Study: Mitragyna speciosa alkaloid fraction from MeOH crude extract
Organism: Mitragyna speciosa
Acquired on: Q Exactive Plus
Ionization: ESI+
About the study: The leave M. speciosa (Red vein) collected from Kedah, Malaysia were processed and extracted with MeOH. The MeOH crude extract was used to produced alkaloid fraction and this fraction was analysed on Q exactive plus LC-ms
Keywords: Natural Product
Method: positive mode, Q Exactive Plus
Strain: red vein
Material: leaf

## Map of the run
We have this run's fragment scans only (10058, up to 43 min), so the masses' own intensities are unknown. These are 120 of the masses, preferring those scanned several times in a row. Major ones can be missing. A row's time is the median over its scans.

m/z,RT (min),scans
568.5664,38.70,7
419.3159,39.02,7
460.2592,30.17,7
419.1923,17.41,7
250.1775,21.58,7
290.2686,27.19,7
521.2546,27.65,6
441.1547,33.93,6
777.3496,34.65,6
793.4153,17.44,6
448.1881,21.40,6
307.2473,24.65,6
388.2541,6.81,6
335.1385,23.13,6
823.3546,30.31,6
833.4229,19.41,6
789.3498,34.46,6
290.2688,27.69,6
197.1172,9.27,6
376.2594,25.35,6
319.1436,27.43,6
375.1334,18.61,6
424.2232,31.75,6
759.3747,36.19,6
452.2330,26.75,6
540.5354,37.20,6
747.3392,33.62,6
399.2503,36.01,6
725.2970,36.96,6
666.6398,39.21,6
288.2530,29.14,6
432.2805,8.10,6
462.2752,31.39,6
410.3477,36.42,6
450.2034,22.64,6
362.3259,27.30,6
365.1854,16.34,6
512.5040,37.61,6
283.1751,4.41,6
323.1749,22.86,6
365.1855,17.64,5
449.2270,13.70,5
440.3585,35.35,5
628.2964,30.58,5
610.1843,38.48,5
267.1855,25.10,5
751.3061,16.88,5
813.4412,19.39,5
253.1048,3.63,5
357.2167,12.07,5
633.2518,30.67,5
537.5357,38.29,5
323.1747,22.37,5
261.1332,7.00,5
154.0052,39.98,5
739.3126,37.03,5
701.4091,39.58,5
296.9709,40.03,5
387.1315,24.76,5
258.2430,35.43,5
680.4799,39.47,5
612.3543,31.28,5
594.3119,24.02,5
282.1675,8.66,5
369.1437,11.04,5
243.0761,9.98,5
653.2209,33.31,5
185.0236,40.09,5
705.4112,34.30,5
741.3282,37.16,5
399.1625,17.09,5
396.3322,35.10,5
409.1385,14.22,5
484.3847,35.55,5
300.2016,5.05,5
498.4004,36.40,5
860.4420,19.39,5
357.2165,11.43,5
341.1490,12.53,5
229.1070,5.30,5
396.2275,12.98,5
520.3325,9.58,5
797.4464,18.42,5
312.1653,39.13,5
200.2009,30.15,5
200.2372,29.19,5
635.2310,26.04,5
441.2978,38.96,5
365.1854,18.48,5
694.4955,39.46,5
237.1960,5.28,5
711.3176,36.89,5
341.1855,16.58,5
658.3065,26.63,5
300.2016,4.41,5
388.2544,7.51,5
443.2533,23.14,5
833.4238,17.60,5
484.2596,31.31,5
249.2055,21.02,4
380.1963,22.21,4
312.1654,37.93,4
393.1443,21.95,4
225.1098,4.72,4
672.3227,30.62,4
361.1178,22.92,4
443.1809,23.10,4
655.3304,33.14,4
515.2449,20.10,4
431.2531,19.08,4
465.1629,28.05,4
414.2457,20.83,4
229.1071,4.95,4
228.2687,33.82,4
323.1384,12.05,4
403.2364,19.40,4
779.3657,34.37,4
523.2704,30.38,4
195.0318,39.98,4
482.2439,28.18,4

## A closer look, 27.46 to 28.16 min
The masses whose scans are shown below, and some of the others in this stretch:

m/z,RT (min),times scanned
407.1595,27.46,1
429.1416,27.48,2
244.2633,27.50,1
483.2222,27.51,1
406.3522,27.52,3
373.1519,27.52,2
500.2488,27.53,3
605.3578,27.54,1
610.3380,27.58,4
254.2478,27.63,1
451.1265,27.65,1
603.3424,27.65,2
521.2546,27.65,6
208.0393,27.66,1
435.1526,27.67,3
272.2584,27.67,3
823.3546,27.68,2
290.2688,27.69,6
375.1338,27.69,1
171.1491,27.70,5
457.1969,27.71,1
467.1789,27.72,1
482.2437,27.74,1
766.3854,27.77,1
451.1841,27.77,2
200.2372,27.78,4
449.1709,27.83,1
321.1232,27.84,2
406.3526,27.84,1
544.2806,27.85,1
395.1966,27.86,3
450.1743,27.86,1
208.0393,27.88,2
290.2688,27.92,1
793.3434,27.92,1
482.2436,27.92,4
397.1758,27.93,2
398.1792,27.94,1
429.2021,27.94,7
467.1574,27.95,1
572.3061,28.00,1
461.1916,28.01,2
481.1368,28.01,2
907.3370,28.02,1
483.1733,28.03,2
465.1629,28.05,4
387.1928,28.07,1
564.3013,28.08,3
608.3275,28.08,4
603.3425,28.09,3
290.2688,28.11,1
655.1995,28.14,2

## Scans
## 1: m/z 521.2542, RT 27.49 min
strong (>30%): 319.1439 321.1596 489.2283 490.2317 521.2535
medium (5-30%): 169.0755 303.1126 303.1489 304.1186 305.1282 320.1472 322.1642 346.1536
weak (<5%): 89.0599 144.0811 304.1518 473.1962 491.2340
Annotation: Precursor loses CH4O to 489.2283. By mass alone: 144.0811 C10H10N+, 89.0599 C4H9O2+. Formula candidates: C27H38KN4O4+, score 0.39.

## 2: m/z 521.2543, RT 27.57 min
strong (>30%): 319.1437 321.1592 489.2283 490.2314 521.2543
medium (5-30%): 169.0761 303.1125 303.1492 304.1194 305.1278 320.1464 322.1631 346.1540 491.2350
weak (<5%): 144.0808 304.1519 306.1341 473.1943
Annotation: Precursor loses CH4O to 489.2283. Formula candidates: C27H38KN4O4+, score 0.31.

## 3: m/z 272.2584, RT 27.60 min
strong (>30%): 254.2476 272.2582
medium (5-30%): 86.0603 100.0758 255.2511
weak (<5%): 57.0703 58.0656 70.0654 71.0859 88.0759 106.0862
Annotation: Fragments: 254.2476 C16H32NO+, 100.0758 C5H10NO+, 86.0603 C4H8NO+. Ion C16H34NO2+, likely [M+H]+ of C16H33NO2; structure open. Confidence 0.81.
Possible structures for C16H33NO2 [M+H]+ (probability): CCCCCCCCCCCCN1CCOC(O)C1 (in silico) (11%); none of these (89%)

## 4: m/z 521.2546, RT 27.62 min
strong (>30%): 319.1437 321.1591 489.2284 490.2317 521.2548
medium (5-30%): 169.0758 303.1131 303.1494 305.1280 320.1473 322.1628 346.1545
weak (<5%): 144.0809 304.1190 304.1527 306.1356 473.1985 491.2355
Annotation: Precursor loses CH4O to 489.2284. Formula candidates: C27H38KN4O4+, score 0.35.

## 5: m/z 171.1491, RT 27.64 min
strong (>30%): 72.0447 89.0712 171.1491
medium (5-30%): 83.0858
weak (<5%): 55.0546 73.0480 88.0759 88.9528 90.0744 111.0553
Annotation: Fragments: 89.0712 C3H9N2O+, 83.0858 C6H11+, 72.0447 C3H6NO+. Ion C9H19N2O+, likely [M+H]+ of C9H18N2O; structure open. Confidence 0.89.
Possible structures for C9H18N2O [M+H]+ (probability): 3-Cyclohexyl-1,1-dimethylurea, CN(C)C(=O)NC1CCCCC1 (14%); none of these (86%)

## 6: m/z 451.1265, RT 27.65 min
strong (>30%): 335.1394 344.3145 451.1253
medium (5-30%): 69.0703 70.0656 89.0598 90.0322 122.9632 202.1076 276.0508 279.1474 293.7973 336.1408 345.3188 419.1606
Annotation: By mass alone: 89.0598 C4H9O2+, 70.0656 C4H8N+, 69.0703 C5H9+.

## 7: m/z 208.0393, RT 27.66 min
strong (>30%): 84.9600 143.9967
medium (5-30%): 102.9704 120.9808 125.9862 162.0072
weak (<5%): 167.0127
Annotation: Likely calcium adduct ion: CaC7H10N3O2+. Confidence 0.80.

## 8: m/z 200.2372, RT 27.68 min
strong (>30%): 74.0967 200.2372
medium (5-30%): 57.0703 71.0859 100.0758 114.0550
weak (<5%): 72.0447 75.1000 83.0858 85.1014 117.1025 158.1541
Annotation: Peaks explained: 74.0967 C4H12N+, 57.0703 C4H9+. The ion is C13H30N+. Confidence 0.99.

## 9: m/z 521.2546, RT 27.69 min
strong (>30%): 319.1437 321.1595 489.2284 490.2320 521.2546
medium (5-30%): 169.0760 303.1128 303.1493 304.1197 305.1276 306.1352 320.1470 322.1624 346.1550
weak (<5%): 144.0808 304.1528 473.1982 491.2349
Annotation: Precursor loses CH4O to 489.2284. Formula candidates: C27H38KN4O4+, score 0.38.

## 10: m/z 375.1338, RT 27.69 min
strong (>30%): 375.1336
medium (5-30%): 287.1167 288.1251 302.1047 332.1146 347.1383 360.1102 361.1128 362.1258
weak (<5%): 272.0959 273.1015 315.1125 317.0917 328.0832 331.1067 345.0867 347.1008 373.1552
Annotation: Precursor loses CO to 347.1383, C2H4O2 to 315.1125. Peaks explained: 347.1383 C21H19N2O3+, 345.0867 C20H13N2O4+, 315.1125 C20H15N2O2+, 287.1167 C19H15N2O+. Ion C22H19N2O4+, likely [M+H]+ of C22H18N2O4; structure open. Confidence 0.71.
Possible structures for C22H18N2O4 [M+H]+ (probability): COC(=O)c1cccc2c(=O)n3c(cc12)-c1[nH]c2cc(OC)ccc2c1CC3 (10%); COC(=O)c1cc2c(=O)n3c(cc2cc1OC)-c1[nH]c2ccccc2c1CC3 (5%); none of these (85%)

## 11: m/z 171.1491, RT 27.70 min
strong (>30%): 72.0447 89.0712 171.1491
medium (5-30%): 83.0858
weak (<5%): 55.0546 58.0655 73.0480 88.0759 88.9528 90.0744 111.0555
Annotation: Ion C9H19N2O+, likely [M+H]+ of C9H18N2O; structure open. Confidence 0.90.
Possible structures for C9H18N2O [M+H]+ (probability): 3-Cyclohexyl-1,1-dimethylurea, CN(C)C(=O)NC1CCCCC1 (14%); none of these (86%)

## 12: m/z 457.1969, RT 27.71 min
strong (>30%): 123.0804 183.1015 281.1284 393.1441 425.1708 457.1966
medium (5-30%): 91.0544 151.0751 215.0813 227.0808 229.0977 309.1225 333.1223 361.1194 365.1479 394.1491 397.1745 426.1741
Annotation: Precursor loses CH4O to 425.1708, C2H4O2 to 397.1745. Ion formula probably C24H29N2O7+. Confidence 0.88.

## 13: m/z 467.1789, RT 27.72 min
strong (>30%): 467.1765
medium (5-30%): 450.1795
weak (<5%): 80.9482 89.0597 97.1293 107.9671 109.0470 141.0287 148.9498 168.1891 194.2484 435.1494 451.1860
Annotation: By mass alone: 141.0287 C5H5N2O3+, 89.0597 C4H9O2+.

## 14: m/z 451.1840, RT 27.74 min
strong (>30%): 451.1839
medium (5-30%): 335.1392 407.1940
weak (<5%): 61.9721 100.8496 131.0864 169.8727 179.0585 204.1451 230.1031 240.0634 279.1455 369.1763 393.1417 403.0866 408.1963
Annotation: Precursor loses CO2 to 407.1940. By mass alone: 131.0864 C10H11+.

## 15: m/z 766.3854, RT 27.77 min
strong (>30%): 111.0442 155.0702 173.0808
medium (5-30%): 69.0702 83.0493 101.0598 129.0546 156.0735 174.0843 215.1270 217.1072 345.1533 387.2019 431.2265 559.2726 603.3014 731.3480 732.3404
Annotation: Precursor loses H2O + NH3 to 731.3480. By mass alone: 83.0493 C5H7O+, 69.0702 C5H9+.

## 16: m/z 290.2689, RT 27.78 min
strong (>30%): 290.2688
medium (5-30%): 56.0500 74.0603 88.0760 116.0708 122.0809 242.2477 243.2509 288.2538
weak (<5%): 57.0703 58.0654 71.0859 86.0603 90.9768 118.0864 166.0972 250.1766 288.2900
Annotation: Ion C16H36NO3+, likely [M+H]+ of C16H35NO3; structure open. Confidence 0.86.
Possible structures for C16H35NO3 [M+H]+ (probability): N,N-bis(2-hydroxyethyl)dodecan-1-amine oxide, CCCCCCCCCCCC[N+]([O-])(CCO)CCO (49%); none of these (51%)

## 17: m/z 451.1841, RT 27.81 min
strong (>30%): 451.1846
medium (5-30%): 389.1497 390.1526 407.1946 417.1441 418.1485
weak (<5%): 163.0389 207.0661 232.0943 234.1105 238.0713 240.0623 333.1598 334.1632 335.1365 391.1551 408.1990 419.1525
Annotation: Precursor loses CO2 to 407.1946. Fragment formulas: 407.1946 C22H28N2NaO4+, 335.1365 C18H20N2NaO3+, 333.1598 C21H21N2O2+, 240.0623 C12H11NNaO3+, 234.1105 C11H17NNaO3+, 232.0943 C11H15NNaO3+. Ion formula probably C23H28N2NaO6+. Confidence 0.54.

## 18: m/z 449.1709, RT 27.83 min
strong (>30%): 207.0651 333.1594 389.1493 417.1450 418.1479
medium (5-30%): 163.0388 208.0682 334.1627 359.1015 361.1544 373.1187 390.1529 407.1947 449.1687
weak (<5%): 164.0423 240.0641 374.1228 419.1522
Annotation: Precursor loses CH4O to 417.1450, C2H4O2 to 389.1493. Ion formula probably C25H25N2O6+. Confidence 0.59.

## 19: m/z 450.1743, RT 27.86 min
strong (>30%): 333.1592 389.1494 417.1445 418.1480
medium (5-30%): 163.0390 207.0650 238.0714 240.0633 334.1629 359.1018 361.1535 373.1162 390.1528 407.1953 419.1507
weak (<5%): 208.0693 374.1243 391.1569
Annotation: Formula candidates: C22H28NO9+, score 0.23.

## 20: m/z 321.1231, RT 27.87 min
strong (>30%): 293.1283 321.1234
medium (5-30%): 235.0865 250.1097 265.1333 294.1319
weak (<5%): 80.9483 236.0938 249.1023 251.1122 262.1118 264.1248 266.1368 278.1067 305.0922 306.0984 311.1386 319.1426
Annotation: Precursor loses CO to 293.1283. Ion C19H17N2O3+, likely [M+H]+ of C19H16N2O3; structure open. Confidence 0.73.

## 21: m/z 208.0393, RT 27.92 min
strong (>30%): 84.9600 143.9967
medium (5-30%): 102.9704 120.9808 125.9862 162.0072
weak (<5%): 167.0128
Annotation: Likely calcium adduct ion: CaC7H10N3O2+. Confidence 0.80.

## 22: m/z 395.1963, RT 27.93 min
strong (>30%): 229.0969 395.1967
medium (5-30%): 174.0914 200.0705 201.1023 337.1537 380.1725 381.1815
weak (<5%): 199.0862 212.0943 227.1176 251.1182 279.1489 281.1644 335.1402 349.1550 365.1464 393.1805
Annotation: Ion C23H27N2O4+, likely [M+H]+ of C23H26N2O4; structure open. Confidence 0.83.

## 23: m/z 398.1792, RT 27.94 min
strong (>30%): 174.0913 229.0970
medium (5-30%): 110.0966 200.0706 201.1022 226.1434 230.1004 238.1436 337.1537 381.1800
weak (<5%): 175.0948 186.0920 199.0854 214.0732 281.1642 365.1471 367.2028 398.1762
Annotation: Ion C22H25N2O5+, likely [M+H]+ of C22H24N2O5; structure open. The selected precursor is its M+1 isotope peak. Confidence 0.86.

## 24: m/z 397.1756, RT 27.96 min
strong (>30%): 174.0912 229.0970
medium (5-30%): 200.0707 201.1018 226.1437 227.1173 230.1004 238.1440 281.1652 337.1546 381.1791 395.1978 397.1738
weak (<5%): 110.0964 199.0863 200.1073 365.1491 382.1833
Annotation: Peaks explained: 229.0970 C13H13N2O2+, 200.0707 C12H10NO2+, 174.0912 C11H12NO+. Ion C22H25N2O5+, likely [M+H]+ of C22H24N2O5; structure open. Confidence 0.97.

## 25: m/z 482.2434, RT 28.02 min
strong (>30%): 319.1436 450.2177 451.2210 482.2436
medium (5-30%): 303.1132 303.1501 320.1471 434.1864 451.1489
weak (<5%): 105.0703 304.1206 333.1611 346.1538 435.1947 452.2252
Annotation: Ion C30H32N3O3+, likely [M+H]+ of C30H31N3O3; structure open. Confidence 0.91.

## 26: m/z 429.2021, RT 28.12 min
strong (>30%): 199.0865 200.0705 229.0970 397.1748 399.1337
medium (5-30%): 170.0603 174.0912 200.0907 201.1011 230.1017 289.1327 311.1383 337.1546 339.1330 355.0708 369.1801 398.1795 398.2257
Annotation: Precursor loses CH4O to 397.1748.

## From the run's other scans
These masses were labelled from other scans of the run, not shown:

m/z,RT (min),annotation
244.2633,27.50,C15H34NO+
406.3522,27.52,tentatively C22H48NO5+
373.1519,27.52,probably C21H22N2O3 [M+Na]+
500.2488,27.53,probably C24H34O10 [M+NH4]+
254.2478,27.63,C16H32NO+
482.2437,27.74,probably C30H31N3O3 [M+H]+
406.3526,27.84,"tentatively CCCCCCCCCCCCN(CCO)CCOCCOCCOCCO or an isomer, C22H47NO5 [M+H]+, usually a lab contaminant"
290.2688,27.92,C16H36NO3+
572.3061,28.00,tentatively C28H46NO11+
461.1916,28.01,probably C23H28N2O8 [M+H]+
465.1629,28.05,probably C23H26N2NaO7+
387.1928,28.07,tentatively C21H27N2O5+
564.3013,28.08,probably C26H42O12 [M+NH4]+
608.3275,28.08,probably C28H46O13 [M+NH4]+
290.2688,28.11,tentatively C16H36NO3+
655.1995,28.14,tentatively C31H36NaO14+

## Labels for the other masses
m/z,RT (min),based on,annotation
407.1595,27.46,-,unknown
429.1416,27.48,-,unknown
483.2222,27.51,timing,probably [M+H]+ of the molecule that gives 500.2488 (C24H34O10)
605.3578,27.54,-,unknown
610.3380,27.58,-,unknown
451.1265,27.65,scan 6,unknown
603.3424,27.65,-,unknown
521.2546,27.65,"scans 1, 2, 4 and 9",unknown
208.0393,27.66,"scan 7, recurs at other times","probably a calcium adduct ion (perhaps background, or a peak's tail)"
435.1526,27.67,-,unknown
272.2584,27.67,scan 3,probably C16H33NO2 [M+H]+
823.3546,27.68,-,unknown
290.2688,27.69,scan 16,probably C16H35NO3 [M+H]+
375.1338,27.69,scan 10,probably C22H18N2O4 [M+H]+
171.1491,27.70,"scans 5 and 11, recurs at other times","probably C9H18N2O [M+H]+ (perhaps background, or a peak's tail)"
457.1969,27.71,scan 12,tentatively C24H29N2O7+
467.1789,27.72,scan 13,unknown
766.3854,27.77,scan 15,unknown
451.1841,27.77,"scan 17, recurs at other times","tentatively C23H28N2NaO6+ (perhaps background, or a peak's tail)"
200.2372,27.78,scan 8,C13H30N+
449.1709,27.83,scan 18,tentatively C25H25N2O6+
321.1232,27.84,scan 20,probably C19H16N2O3 [M+H]+
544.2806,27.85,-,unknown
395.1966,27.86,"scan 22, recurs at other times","probably C23H26N2O4 [M+H]+ (perhaps background, or a peak's tail)"
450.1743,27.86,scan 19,unknown
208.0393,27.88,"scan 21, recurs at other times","probably a calcium adduct ion (perhaps background, or a peak's tail)"
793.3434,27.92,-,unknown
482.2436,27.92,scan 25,probably C30H31N3O3 [M+H]+
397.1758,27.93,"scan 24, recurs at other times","probably C22H24N2O5 [M+H]+ (perhaps background, or a peak's tail)"
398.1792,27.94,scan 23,perhaps an isotope peak of C22H25N2O5+
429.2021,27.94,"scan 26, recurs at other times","unknown (perhaps background, or a peak's tail)"
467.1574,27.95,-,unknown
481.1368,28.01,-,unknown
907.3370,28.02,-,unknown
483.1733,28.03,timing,probably [M+Na]+ of the molecule that gives 461.1916 (C23H28N2O8)
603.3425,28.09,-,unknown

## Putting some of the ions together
- At 27.53 min, 2 masses probably come from one molecule, C24H34O10: 500.2488 [M+NH4]+ and 483.2222 [M+H]+.
- At 28.01 min, 2 masses probably come from one molecule, C23H28N2O8: 461.1916 [M+H]+ and 483.1733 [M+Na]+.